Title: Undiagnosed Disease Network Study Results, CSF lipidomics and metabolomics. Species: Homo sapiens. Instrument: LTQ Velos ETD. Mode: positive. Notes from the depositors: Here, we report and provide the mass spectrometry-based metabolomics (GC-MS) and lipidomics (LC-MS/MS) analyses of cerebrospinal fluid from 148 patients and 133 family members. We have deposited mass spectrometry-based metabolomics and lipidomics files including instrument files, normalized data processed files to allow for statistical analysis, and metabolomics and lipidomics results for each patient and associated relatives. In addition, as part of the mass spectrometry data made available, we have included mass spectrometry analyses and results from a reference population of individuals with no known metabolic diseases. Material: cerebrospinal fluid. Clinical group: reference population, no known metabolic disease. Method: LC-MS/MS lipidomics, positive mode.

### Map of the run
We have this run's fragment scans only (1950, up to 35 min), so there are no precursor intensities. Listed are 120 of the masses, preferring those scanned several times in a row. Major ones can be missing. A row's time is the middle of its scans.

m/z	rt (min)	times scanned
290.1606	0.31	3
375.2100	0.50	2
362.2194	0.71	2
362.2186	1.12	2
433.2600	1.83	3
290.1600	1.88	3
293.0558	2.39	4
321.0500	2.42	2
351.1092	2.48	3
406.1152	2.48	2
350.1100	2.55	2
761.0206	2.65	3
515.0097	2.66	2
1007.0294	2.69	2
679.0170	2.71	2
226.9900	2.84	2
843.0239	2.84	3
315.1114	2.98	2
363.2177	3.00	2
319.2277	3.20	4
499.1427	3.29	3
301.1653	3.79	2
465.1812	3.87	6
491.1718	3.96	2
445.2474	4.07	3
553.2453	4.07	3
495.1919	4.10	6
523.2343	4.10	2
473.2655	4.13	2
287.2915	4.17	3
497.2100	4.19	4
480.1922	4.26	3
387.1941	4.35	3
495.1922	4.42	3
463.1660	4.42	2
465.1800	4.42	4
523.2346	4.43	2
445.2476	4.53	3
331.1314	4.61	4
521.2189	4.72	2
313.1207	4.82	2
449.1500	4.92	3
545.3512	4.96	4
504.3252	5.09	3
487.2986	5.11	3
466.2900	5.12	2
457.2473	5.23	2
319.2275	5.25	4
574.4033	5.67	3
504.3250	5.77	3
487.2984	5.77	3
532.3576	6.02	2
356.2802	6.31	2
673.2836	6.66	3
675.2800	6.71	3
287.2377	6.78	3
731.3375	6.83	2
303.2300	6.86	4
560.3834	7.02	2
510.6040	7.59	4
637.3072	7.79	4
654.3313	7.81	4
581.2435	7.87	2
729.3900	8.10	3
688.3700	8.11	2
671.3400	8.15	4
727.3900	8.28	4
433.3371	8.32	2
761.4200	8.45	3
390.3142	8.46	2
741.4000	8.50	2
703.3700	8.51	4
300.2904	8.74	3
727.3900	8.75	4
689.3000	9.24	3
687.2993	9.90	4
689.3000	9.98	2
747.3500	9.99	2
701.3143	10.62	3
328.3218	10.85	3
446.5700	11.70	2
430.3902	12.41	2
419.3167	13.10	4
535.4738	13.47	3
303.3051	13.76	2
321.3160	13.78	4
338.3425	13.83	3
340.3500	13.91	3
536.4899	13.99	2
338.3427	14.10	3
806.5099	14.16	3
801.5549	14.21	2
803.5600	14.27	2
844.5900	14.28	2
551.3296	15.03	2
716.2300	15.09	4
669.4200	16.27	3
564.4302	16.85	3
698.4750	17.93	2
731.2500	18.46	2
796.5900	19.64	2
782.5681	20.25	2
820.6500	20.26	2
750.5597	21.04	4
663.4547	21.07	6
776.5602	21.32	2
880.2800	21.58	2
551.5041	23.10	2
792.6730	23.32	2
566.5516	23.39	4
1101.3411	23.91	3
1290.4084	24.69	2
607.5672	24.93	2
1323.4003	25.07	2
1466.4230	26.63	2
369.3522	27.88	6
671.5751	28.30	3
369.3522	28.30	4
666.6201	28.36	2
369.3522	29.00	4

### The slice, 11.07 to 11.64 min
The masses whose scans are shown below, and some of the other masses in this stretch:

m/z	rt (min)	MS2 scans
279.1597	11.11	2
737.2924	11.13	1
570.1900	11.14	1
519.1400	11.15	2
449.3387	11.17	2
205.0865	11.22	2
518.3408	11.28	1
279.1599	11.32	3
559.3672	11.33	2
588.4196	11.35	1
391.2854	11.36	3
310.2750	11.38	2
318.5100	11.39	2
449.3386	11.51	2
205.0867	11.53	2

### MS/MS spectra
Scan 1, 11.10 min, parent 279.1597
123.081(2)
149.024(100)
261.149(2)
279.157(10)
Ion C16H23O4+, likely [M+H]+ of C16H22O4; structure open. Confidence 0.99. Likely class: Benzene and substituted derivatives.
Fragment ions:
- 149.024 = C8H5O3+ (loss of C8H18O)
- 279.157 = C16H23O4+ precursor

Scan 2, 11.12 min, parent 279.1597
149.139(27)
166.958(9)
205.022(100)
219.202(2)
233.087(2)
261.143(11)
Ion formula probably C16H23O4+. This scan alone may not settle the call. Some main peaks are unassigned, so the spectrum may be mixed.

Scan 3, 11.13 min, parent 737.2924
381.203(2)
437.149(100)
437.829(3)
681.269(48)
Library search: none. Tentative formulas, best first: C39H49N2O8S2+ 0.19.

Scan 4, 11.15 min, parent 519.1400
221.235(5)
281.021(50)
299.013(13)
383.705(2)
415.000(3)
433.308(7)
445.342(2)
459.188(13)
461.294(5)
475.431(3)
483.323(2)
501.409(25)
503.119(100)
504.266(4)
Reads as siloxane background ion. This scan alone may not settle the call. Confidence 0.93.

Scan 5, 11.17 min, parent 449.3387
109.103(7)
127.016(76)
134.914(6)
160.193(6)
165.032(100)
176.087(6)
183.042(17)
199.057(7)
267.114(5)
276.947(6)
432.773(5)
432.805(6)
Ion formula probably C26H45N2O4+. This scan alone may not settle the call. Some main peaks are unassigned, so the spectrum may be mixed.

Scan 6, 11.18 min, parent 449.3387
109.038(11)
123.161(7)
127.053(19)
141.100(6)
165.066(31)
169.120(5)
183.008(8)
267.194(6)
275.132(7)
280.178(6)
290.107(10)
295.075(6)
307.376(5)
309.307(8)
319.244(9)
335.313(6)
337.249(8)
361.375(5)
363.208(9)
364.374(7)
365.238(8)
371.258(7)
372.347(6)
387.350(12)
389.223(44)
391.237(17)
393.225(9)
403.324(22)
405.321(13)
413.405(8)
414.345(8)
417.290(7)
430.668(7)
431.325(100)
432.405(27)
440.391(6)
Ion formula probably C26H45N2O4+. This scan alone may not settle the call. Confidence 0.74.
Fragment ions:
- 127.053 = C10H7+
- 165.066 = C8H9N2O2+
- 267.194 = C16H27O3+ (loss of C10H18N2O)
- 319.244 = C24H31+
- 337.249 = C19H33N2O3+ (loss of C7H12O)
- 371.258 = C24H35O3+
- 431.325 = C26H43N2O3+ (loss of H2O)

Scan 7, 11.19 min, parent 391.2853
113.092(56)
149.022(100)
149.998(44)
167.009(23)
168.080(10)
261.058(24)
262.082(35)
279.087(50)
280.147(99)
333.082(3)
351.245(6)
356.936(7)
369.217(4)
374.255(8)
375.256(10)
Ion formula probably C24H39O4+. Some main peaks are unassigned, so the spectrum may be mixed.

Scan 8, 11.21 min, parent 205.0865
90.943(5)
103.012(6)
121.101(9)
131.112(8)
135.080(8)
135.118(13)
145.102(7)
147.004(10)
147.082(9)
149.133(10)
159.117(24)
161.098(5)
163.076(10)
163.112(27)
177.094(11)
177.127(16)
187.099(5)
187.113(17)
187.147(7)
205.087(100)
Ion formula probably C12H13O3+. This scan alone may not settle the call.

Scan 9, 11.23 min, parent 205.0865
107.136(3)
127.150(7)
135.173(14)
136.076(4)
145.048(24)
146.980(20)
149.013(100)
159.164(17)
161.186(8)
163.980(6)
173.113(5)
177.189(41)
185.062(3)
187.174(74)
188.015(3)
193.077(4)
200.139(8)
Ion formula probably C12H13O3+. This scan alone may not settle the call. Some main peaks are unassigned, so the spectrum may be mixed.

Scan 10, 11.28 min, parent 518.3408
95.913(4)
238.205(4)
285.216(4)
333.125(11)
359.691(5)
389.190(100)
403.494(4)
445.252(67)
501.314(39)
Ion formula probably C30H49NO4P+. This ion alone may not settle the call. Confidence 0.70.
Fragment ions:
- 333.125 = C18H22O4P+ (loss of C12H27N)
- 389.190 = C22H30O4P+ (loss of C8H19N)
- 445.252 = C26H38O4P+ (loss of C4H11N)
- 501.314 = C30H46O4P+ (loss of NH3)

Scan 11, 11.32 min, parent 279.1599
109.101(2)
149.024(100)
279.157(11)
Ion C16H23O4+, likely [M+H]+ of C16H22O4; structure open. Confidence 0.97. Likely class: Benzene and substituted derivatives.
Fragment ions:
- 149.024 = C8H5O3+ (loss of C8H18O)
- 279.157 = C16H23O4+ precursor

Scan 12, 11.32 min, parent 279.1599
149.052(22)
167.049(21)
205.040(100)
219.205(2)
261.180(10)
The ion is C16H23O4+. This scan alone may not settle the call. Some main peaks are unassigned, so the spectrum may be mixed.

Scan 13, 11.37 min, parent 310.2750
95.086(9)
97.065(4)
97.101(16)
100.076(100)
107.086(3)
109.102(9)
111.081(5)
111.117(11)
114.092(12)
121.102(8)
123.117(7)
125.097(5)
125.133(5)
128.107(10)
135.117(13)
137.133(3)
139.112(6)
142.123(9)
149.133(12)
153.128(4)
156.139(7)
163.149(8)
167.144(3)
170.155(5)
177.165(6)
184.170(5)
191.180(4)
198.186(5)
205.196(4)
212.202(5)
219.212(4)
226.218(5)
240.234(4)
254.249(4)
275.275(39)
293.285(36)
The ion is C19H36NO2+. Confidence 0.97.
Fragment ions:
- 95.086 = C7H11+
- 97.101 = C7H13+
- 100.076 = C5H10NO+
- 109.102 = C8H13+
- 111.081 = C7H11O+ (loss of C12H25NO)
- 111.117 = C8H15+ (loss of C11H21NO2)
- 114.092 = C6H12NO+ (loss of C13H24O)
- 121.102 = C9H13+ (loss of C10H23NO2)
- 123.117 = C9H15+ (loss of C10H21NO2)
- 125.097 = C8H13O+ (loss of C11H23NO)
- 125.133 = C9H17+ (loss of C10H19NO2)
- 128.107 = C7H14NO+ (loss of C12H22O)
- 135.117 = C10H15+ (loss of C9H21NO2)
- 139.112 = C9H15O+ (loss of C10H21NO)
- 142.123 = C8H16NO+ (loss of C11H20O)
- 149.133 = C11H17+ (loss of C8H19NO2)
- 153.128 = C10H17O+ (loss of C9H19NO)
- 156.139 = C9H18NO+ (loss of C10H18O)
- 163.149 = C12H19+ (loss of C7H17NO2)
- 170.155 = C10H20NO+ (loss of C9H16O)
- 177.165 = C13H21+ (loss of C6H15NO2)
- 184.170 = C11H22NO+ (loss of C8H14O)
- 191.180 = C14H23+ (loss of C5H13NO2)
- 198.186 = C12H24NO+ (loss of C7H12O)
- 212.202 = C13H26NO+ (loss of C6H10O)
- 226.218 = C14H28NO+ (loss of C5H8O)
- 240.234 = C15H30NO+ (loss of C4H6O)

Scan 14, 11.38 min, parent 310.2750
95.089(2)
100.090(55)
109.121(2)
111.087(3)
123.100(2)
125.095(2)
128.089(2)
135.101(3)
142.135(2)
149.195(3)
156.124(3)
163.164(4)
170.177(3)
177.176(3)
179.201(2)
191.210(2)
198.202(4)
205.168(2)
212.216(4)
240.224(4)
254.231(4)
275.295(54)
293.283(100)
The ion is C19H36NO2+. This scan alone may not settle the call. Some main peaks are unassigned, so the spectrum may be mixed.

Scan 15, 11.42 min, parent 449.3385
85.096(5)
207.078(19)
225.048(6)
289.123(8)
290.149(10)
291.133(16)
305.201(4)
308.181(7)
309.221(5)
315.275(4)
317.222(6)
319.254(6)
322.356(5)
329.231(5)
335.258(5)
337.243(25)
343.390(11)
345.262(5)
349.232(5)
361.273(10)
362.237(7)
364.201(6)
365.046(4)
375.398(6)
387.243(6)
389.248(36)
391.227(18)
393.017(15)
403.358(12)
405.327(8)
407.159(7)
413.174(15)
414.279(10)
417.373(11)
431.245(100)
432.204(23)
Ion formula probably C26H45N2O4+. This scan alone may not settle the call.

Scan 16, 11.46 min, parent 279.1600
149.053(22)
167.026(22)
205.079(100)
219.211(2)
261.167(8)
The ion is C16H23O4+. This scan alone may not settle the call. Some main peaks are unassigned, so the spectrum may be mixed.

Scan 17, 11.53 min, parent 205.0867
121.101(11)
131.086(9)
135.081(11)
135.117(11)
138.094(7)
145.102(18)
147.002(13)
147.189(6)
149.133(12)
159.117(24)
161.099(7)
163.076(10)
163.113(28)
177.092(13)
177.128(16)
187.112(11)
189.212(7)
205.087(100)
Ion formula probably C12H13O3+. This scan alone may not settle the call.

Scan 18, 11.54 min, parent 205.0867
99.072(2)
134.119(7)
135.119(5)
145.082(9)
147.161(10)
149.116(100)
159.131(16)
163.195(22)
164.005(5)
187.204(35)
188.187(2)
Ion formula probably C12H13O3+. This scan alone may not settle the call. Some main peaks are unassigned, so the spectrum may be mixed.

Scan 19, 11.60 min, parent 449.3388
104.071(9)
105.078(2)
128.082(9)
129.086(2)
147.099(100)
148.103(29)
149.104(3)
Ion formula probably C26H45N2O4+. This scan alone may not settle the call. Some main peaks are unassigned, so the spectrum may be mixed.

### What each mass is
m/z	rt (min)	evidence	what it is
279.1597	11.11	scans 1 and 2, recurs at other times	probably C16H22O4 [M+H]+ (perhaps background, or a peak's tail)
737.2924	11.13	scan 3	unknown
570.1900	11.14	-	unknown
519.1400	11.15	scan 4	probably a siloxane background ion
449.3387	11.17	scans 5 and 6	tentatively C26H45N2O4+ (the spectrum may be mixed)
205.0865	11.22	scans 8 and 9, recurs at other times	tentatively C12H13O3+ (perhaps background, or a peak's tail)
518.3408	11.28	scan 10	tentatively C30H49NO4P+
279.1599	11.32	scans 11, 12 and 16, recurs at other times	probably C16H22O4 [M+H]+ (perhaps background, or a peak's tail)
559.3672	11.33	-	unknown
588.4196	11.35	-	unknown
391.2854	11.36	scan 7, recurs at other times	tentatively C24H39O4+ (the spectrum may be mixed) (perhaps background, or a peak's tail)
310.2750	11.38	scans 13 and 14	C19H36NO2+
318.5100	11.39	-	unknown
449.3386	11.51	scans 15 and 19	tentatively C26H45N2O4+
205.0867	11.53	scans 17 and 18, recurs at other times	tentatively C12H13O3+ (perhaps background, or a peak's tail)